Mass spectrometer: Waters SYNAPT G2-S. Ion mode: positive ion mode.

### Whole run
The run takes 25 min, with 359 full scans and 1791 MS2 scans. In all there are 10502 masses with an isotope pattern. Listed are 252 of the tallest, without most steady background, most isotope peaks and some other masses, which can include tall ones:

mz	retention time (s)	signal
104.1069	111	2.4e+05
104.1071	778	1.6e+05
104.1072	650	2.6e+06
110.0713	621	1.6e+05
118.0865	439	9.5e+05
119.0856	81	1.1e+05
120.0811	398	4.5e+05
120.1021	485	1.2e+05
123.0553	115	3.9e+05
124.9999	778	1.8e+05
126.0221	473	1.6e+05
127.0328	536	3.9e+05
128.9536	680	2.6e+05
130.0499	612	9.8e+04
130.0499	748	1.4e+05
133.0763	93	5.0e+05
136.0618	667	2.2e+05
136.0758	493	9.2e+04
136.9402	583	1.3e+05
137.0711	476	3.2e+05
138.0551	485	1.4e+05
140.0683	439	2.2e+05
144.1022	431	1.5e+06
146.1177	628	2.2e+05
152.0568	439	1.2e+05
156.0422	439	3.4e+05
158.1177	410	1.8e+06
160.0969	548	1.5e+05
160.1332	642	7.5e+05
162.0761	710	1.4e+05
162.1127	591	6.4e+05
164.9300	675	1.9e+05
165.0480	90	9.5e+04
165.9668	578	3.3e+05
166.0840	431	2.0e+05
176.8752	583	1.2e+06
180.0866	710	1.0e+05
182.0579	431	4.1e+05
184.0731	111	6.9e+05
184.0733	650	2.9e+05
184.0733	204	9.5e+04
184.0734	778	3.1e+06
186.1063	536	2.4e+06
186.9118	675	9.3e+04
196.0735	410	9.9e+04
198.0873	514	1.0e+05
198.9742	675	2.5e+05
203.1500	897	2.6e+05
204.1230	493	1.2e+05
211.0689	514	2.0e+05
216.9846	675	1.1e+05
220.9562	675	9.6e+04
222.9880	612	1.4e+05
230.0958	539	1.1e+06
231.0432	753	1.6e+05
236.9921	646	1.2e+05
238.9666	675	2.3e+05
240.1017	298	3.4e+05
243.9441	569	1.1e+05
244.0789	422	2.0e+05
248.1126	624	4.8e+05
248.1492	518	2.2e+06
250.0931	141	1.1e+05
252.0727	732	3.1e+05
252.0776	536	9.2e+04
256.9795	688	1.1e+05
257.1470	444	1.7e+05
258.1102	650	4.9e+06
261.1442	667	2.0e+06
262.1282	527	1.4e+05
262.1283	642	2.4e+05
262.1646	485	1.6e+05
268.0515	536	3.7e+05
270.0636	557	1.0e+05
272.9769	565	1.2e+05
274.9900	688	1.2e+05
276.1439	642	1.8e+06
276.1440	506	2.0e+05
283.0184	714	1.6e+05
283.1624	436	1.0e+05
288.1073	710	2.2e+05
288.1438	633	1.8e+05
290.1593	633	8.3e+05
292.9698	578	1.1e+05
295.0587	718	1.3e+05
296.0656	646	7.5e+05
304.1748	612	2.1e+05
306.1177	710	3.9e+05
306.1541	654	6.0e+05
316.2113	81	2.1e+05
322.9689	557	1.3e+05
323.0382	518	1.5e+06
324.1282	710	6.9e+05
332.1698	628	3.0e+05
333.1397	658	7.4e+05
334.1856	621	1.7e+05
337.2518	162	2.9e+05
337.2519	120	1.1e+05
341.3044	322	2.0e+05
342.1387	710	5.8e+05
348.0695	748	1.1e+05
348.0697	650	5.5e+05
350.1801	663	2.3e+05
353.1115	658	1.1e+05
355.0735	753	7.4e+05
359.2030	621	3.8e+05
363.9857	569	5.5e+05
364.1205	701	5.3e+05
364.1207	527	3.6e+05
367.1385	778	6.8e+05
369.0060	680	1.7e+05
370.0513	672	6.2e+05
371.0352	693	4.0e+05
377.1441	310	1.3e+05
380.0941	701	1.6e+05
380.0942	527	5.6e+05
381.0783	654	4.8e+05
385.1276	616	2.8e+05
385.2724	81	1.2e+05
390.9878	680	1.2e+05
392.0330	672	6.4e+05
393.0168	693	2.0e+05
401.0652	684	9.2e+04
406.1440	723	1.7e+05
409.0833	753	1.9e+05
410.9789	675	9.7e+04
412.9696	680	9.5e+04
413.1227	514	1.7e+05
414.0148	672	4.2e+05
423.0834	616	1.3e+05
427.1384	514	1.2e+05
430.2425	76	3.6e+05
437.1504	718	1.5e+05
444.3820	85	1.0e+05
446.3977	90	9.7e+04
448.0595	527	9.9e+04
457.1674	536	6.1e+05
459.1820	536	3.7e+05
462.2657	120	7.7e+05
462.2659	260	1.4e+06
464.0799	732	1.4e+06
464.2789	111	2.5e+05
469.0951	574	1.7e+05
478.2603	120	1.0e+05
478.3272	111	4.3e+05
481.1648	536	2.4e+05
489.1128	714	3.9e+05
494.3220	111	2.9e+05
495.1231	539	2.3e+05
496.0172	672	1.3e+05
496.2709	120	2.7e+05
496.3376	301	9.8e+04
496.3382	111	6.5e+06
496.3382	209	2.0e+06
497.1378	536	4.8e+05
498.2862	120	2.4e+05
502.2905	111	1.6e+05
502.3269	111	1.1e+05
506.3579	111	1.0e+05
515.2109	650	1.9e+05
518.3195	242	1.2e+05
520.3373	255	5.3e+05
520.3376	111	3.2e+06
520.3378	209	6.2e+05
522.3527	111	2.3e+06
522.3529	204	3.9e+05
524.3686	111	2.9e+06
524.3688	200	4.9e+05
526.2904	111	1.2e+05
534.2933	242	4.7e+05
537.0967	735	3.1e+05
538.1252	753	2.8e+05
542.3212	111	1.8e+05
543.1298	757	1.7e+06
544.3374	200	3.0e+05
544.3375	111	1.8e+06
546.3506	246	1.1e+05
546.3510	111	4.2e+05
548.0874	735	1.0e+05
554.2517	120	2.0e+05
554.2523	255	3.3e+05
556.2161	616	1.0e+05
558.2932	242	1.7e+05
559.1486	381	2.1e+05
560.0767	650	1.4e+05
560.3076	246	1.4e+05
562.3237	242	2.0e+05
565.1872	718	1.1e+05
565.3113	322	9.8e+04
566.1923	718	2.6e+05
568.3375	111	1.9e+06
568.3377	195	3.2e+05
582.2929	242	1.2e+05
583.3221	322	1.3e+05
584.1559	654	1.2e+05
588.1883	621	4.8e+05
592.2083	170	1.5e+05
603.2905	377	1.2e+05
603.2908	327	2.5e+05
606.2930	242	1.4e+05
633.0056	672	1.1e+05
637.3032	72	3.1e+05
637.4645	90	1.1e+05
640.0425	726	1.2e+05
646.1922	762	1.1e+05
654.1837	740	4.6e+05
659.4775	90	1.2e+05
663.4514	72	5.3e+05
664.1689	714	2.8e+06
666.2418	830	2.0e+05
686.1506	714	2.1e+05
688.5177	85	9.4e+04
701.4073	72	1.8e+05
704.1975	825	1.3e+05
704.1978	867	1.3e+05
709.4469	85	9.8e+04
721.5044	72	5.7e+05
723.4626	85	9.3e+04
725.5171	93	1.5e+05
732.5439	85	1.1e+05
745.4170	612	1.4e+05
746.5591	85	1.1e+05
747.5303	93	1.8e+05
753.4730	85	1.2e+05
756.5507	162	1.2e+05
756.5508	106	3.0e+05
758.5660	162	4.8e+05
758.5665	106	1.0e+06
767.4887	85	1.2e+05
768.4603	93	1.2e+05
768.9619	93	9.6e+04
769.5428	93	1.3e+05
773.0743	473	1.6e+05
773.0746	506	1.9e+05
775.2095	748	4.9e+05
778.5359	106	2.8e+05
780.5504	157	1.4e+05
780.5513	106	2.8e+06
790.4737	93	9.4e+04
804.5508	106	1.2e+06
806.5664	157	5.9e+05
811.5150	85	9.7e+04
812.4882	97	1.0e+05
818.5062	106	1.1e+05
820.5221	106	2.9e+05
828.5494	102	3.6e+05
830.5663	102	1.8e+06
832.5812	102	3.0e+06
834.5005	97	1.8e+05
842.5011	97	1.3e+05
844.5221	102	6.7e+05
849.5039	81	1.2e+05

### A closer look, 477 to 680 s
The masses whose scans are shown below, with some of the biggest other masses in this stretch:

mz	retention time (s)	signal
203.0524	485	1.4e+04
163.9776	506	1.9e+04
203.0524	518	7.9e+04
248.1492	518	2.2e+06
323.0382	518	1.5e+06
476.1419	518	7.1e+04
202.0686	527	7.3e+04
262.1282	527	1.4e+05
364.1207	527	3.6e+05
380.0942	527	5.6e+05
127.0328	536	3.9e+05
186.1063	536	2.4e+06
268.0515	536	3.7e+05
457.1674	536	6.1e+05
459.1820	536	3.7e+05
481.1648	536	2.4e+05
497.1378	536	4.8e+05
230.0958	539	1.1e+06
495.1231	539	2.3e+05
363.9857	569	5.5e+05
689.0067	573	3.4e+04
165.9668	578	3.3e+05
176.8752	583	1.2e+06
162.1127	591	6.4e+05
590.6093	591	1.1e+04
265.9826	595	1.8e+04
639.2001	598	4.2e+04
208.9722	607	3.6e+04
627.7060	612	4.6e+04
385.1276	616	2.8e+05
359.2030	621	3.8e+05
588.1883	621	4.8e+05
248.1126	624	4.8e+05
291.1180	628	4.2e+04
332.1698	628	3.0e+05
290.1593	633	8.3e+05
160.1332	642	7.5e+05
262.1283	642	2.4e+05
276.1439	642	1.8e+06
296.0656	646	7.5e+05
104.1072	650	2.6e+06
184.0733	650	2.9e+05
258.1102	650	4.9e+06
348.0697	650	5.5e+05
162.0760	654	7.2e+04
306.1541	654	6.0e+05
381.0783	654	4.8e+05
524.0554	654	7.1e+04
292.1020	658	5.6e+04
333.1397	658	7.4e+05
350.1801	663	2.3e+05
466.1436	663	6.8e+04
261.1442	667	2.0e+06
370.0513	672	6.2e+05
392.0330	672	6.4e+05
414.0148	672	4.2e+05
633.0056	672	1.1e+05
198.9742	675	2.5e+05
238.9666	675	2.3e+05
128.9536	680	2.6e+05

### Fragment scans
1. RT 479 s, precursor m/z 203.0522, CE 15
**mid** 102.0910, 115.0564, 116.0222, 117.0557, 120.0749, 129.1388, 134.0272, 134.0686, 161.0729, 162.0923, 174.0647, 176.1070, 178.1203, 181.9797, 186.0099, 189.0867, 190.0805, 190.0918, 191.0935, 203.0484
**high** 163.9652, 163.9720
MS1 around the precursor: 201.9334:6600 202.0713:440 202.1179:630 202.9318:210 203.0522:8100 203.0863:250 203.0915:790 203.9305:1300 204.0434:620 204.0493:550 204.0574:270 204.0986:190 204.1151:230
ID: No confident formula. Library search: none.

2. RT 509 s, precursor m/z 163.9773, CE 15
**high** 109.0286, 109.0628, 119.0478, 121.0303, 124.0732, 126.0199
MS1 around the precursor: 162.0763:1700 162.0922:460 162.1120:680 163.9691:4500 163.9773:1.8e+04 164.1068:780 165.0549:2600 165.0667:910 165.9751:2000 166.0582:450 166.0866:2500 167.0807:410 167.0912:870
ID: Best ion formula, uncertain: C2H7KNO3S+. Another ion of the same compound would help confirm this. Some main peaks are unassigned, so the spectrum may be mixed.

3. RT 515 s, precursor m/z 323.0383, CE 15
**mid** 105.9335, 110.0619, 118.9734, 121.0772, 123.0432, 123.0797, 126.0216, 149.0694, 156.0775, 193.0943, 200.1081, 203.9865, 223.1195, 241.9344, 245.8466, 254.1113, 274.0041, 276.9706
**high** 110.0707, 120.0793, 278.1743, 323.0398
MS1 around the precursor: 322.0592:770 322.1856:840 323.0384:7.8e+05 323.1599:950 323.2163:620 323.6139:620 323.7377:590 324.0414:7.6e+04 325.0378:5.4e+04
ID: Small ions: 110.0707 C5H8N3+. No confident formula. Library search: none.

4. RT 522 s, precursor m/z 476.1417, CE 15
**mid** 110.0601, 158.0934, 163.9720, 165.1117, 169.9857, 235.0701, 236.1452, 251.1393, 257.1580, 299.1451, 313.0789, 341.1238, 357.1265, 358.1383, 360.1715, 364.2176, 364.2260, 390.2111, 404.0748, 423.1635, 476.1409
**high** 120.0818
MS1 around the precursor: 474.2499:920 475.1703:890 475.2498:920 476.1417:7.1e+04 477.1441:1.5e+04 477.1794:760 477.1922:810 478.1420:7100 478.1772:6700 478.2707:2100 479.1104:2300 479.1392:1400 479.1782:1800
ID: Small ions: 120.0818 C8H10N+. No confident formula. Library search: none.

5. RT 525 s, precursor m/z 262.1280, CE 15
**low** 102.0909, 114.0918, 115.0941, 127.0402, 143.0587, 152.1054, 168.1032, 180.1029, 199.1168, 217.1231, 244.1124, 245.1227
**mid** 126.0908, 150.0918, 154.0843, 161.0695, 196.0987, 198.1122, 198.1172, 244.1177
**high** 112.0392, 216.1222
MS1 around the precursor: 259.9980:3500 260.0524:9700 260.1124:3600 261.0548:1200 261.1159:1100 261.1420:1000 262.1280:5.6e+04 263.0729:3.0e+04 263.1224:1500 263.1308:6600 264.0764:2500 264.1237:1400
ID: Likely formula C11H19NO6 ([M+H]+, ion C11H20NO6+). (p = 0.74).
Peak formulas, by exact mass:
- 244.1177 C11H18NO5+ loss of H2O
- 216.1222 C10H18NO4+ loss of CH2O2
- 198.1122 C10H16NO3+ loss of CH2O2 + H2O
- 180.1029 C10H14NO2+
- 150.0918 C9H12NO+
- 126.0908 C7H12NO+
- 114.0918 C6H12NO+
- 112.0392 C5H6NO2+
- 102.0909 C5H12NO+

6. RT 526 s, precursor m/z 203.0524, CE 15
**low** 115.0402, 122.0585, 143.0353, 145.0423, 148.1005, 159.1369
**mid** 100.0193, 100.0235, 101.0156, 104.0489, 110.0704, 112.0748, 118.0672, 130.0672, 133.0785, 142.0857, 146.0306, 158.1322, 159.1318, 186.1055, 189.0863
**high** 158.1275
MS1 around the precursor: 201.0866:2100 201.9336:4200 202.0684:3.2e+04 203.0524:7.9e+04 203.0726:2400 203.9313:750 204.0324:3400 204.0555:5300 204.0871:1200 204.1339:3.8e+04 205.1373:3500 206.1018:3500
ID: No confident formula. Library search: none.

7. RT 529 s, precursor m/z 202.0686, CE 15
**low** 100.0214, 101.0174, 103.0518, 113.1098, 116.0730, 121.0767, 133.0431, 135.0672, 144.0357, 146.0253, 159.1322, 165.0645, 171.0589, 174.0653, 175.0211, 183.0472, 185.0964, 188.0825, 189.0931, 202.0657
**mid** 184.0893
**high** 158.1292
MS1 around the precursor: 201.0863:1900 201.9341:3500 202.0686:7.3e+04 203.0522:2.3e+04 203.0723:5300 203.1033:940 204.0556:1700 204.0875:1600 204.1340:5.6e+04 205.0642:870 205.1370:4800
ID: Best ion formula, uncertain: C6H13NNaO5+. The call may need more than this one scan. Some main peaks are unassigned, so the spectrum may be mixed.

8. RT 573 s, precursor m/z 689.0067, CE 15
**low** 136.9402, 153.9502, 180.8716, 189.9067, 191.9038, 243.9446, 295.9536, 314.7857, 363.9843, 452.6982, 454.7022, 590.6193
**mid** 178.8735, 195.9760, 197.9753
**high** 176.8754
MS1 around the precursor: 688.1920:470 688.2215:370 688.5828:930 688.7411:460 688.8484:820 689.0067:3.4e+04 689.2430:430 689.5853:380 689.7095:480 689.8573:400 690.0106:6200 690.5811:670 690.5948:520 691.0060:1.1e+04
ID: Likely inorganic or metal-containing ion. (p = 0.80)

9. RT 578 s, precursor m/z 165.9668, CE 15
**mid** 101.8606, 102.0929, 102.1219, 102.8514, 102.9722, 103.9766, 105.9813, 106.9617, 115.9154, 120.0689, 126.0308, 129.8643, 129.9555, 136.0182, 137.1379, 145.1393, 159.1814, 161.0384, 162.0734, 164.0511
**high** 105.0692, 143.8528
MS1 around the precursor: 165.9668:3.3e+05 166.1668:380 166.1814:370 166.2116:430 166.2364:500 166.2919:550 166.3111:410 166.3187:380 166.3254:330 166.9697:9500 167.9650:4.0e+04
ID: No confident formula. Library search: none.

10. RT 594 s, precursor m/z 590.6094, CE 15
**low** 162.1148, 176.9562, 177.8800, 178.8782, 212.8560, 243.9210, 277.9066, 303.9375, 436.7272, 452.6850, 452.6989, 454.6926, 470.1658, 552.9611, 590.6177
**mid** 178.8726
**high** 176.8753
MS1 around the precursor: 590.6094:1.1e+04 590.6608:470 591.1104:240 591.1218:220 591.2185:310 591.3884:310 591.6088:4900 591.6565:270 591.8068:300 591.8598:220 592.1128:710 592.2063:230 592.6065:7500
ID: Likely inorganic or metal-containing ion. (p = 0.80)

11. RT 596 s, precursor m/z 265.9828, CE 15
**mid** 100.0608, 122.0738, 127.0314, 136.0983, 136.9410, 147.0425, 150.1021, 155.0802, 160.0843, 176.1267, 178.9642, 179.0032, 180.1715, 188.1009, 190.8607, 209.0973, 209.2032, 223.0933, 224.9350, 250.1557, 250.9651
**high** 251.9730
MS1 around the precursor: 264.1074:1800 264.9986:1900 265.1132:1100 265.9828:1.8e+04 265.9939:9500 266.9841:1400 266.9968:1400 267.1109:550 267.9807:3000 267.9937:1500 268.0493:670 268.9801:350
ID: Mass differences fit C5H7NO3 to 136.9410. No confident formula. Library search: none.

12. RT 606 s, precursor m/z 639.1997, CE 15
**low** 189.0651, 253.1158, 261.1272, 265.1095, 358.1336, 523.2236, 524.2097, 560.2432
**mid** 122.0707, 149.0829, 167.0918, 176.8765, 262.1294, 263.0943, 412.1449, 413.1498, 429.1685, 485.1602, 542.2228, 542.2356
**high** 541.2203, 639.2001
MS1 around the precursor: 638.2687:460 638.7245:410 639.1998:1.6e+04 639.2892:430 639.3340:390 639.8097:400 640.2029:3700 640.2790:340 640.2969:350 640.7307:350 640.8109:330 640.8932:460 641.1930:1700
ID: Small ions: 122.0707 C6H8N3+. Ranked ion formulas (unconfirmed): C24H39N4O12S2+, score 0.26. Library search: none.

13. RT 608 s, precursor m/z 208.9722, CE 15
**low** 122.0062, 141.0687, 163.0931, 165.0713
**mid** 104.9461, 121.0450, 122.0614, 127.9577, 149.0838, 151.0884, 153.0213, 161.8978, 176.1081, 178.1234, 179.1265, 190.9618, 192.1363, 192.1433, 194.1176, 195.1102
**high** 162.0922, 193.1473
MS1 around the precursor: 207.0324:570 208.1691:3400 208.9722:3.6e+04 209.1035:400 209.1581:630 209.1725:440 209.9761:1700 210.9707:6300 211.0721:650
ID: Mass differences fit H2O to 190.9618. No confident formula. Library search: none.

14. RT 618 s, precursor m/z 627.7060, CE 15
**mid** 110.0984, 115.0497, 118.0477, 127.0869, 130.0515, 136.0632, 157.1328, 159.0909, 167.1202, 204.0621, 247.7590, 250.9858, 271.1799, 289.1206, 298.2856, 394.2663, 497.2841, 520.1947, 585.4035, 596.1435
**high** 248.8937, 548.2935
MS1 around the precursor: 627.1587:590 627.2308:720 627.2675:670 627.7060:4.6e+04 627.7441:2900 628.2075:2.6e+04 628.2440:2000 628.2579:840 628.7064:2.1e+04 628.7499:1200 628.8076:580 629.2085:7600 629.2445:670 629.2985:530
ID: Small ions: 159.0909 C10H11N2+, 127.0869 C6H11N2O+, 115.0497 C4H7N2O2+. No confident formula. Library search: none.

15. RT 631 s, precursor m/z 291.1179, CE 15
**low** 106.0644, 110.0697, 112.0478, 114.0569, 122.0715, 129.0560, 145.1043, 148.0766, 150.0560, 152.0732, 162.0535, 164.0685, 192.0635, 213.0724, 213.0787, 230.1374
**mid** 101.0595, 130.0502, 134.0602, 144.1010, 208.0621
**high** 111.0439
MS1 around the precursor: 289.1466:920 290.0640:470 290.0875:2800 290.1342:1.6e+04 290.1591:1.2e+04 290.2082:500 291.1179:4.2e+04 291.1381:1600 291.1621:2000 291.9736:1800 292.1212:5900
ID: Best ion formula, uncertain: C11H19N2O7+. Another ion of the same compound would help confirm this. (p = 0.81).
Peak formulas, by exact mass:
- 213.0724 C5H13N2O7+ loss of C6H6
- 150.0560 C8H8NO2+
- 148.0766 C9H10NO+
- 144.1010 C7H14NO2+
- 134.0602 C8H8NO+
- 130.0502 C5H8NO3+
- 111.0439 C6H7O2+
- 106.0644 C7H8N+
- 101.0595 C5H9O2+

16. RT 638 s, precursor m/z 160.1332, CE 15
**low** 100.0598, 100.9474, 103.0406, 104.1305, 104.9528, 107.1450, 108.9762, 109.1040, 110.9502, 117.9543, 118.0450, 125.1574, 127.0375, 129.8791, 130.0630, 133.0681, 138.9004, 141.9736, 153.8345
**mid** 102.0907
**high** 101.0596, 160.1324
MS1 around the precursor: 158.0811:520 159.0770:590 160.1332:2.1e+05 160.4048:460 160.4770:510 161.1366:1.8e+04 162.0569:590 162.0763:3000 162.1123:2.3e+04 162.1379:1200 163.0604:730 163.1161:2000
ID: Best ion formula, uncertain: C8H18NO2+. (p = 0.77).
Chance of each structure for C8H18NO2 [M]+:
- methacholine, CC(=O)OC(C)C[N+](C)(C)C 0.24
- none of these 0.76
Peak formulas, by exact mass:
- 160.1324 C8H18NO2+ (precursor)
- 102.0907 C5H12NO+ loss of C3H6O
- 101.0596 C5H9O2+ loss of C3H9N

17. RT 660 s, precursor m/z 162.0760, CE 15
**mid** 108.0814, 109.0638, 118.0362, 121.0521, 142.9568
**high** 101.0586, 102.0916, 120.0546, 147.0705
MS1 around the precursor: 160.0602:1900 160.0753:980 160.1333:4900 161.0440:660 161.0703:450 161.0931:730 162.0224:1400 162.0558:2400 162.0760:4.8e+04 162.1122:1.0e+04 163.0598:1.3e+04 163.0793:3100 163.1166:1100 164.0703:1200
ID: Best ion formula, uncertain: C6H12NO4+. This scan alone may not settle the call. Some main peaks are unassigned, so the spectrum may be mixed.

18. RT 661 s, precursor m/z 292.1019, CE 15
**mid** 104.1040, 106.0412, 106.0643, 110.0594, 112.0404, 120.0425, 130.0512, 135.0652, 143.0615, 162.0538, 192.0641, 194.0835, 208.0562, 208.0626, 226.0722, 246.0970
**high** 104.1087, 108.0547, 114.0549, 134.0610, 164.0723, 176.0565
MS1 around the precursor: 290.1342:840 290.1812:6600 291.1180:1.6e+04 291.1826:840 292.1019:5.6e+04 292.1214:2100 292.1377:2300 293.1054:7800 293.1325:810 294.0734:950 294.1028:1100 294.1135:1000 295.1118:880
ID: Composition C11H18NO8+; not identified further. This scan alone may not settle the call.

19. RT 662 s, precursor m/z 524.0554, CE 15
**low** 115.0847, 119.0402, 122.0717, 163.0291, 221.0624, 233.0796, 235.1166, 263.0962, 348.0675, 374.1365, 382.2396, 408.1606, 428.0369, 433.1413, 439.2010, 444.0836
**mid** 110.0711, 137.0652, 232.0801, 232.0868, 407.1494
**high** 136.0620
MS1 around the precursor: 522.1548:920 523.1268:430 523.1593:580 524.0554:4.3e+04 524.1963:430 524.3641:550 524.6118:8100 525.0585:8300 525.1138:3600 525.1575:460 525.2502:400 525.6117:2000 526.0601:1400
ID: Best ion formula, uncertain: C15H20N5O12P2+. (p = 0.68).
Peak formulas, by exact mass:
- 428.0369 C10H16N5O10P2+ loss of C5H4O2
- 136.0620 C5H6N5+
- 122.0717 C6H8N3+
- 110.0711 C5H8N3+

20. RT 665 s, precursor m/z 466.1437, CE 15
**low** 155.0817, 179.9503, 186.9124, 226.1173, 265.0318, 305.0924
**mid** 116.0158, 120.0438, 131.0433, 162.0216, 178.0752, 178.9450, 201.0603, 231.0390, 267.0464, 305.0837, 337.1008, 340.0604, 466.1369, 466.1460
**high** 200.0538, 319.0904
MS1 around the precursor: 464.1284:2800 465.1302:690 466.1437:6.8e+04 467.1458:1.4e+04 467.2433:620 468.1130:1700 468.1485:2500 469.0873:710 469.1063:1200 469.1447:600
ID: Likely formula C19H21N7O6 ([M+Na]+, ion C19H21N7NaO6+). (p = 0.72).
Chance of each structure for C19H21N7O6 [M+Na]+:
- Dihydrofolic acid, Nc1nc(=O)c2c([nH]1)NCC(CNc1ccc(C(=O)NC(CCC(=O)O)C(=O)O)cc1)=N2 0.47
- none of these 0.53
Peak formulas, by exact mass:
- 466.1460 C19H21N7NaO6+ (precursor)
- 337.1008 C14H14N6NaO3+
- 305.0837 C9H12N7NaO4+•
- 265.0318 C8H5N6O5+
- 201.0603 C4H10N4NaO4+
- 155.0817 C7H11N2O2+
- 131.0433 C2H8N2NaO3+
- 120.0438 C7H6NO+

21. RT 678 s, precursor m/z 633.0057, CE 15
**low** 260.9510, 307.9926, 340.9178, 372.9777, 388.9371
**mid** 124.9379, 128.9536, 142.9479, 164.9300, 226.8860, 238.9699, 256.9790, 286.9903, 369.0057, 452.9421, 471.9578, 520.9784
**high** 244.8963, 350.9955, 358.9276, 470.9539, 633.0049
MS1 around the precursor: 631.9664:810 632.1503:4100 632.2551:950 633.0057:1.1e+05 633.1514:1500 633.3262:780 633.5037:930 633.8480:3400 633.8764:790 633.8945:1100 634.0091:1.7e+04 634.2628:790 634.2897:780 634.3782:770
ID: Likely inorganic or metal-containing ion. (p = 0.80)

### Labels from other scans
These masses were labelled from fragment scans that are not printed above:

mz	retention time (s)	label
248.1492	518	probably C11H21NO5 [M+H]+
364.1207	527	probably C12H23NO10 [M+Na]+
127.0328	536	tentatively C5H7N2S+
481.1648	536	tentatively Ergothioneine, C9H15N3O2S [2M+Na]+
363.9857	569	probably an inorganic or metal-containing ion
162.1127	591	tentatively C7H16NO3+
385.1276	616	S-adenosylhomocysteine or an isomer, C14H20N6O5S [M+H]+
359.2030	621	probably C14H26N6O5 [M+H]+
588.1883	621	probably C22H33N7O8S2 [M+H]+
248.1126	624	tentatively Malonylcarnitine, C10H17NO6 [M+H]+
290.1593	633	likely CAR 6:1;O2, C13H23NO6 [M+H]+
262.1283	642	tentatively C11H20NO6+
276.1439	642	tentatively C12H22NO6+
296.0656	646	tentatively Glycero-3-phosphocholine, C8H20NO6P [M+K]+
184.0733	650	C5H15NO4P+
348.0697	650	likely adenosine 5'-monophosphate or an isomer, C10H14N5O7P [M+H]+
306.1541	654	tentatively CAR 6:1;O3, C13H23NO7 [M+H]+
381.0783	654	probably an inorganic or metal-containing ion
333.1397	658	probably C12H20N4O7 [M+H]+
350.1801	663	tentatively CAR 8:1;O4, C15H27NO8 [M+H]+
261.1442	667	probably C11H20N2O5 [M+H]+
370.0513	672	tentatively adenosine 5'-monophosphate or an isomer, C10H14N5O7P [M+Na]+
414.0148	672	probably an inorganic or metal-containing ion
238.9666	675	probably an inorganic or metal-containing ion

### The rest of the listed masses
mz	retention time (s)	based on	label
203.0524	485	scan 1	unlabelled
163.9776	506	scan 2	tentatively C2H7KNO3S+ (the spectrum may be mixed)
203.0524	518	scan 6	unlabelled
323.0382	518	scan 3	unlabelled
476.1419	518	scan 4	unlabelled
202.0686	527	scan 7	tentatively C6H13NNaO5+ (the spectrum may be mixed)
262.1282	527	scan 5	probably C11H19NO6 [M+H]+
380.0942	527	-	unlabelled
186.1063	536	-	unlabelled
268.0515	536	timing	probably [M+K]+ of the molecule that gives 481.1648 (tentatively Ergothioneine)
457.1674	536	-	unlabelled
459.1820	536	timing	probably [2M+H]+ of the molecule that gives 481.1648 (tentatively Ergothioneine)
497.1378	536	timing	probably [2M+K]+ of the molecule that gives 481.1648 (tentatively Ergothioneine)
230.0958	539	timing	probably [M+H]+ of the molecule that gives 481.1648 (tentatively Ergothioneine)
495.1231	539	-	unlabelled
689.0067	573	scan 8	probably an inorganic or metal-containing ion
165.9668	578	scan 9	unlabelled
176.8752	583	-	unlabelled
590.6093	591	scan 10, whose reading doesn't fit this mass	unlabelled
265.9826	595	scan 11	unlabelled
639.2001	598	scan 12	unlabelled
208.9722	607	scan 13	unlabelled
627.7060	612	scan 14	unlabelled
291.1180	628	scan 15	tentatively C11H19N2O7+
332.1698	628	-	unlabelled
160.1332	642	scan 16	tentatively C8H18NO2+
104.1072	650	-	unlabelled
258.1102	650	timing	probably [M+H]+ of the molecule that gives 296.0656 (tentatively Glycero-3-phosphocholine)
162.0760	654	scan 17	tentatively C6H12NO4+ (the spectrum may be mixed)
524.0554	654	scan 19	tentatively C15H20N5O12P2+
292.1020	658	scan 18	probably C11H18NO8+
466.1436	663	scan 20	probably C19H21N7O6 [M+Na]+
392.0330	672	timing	probably [M+2Na-H]+ of the molecule that gives 370.0513 (tentatively adenosine 5'-monophosphate or an isomer)
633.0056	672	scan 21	probably an inorganic or metal-containing ion
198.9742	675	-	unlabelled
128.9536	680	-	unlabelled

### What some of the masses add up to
- At 536 s, 5 masses probably come from one molecule, tentatively Ergothioneine (C9H15N3O2S): 481.1648 [2M+Na]+, 230.0958 [M+H]+, 268.0515 [M+K]+, 459.1820 [2M+H]+ and 497.1378 [2M+K]+.
- At 646 s, 2 masses probably come from one molecule, tentatively Glycero-3-phosphocholine (C8H20NO6P): 296.0656 [M+K]+ and 258.1102 [M+H]+.
- At 672 s, 2 masses probably come from one molecule, tentatively adenosine 5'-monophosphate or an isomer (C10H14N5O7P): 370.0513 [M+Na]+ and 392.0330 [M+2Na-H]+.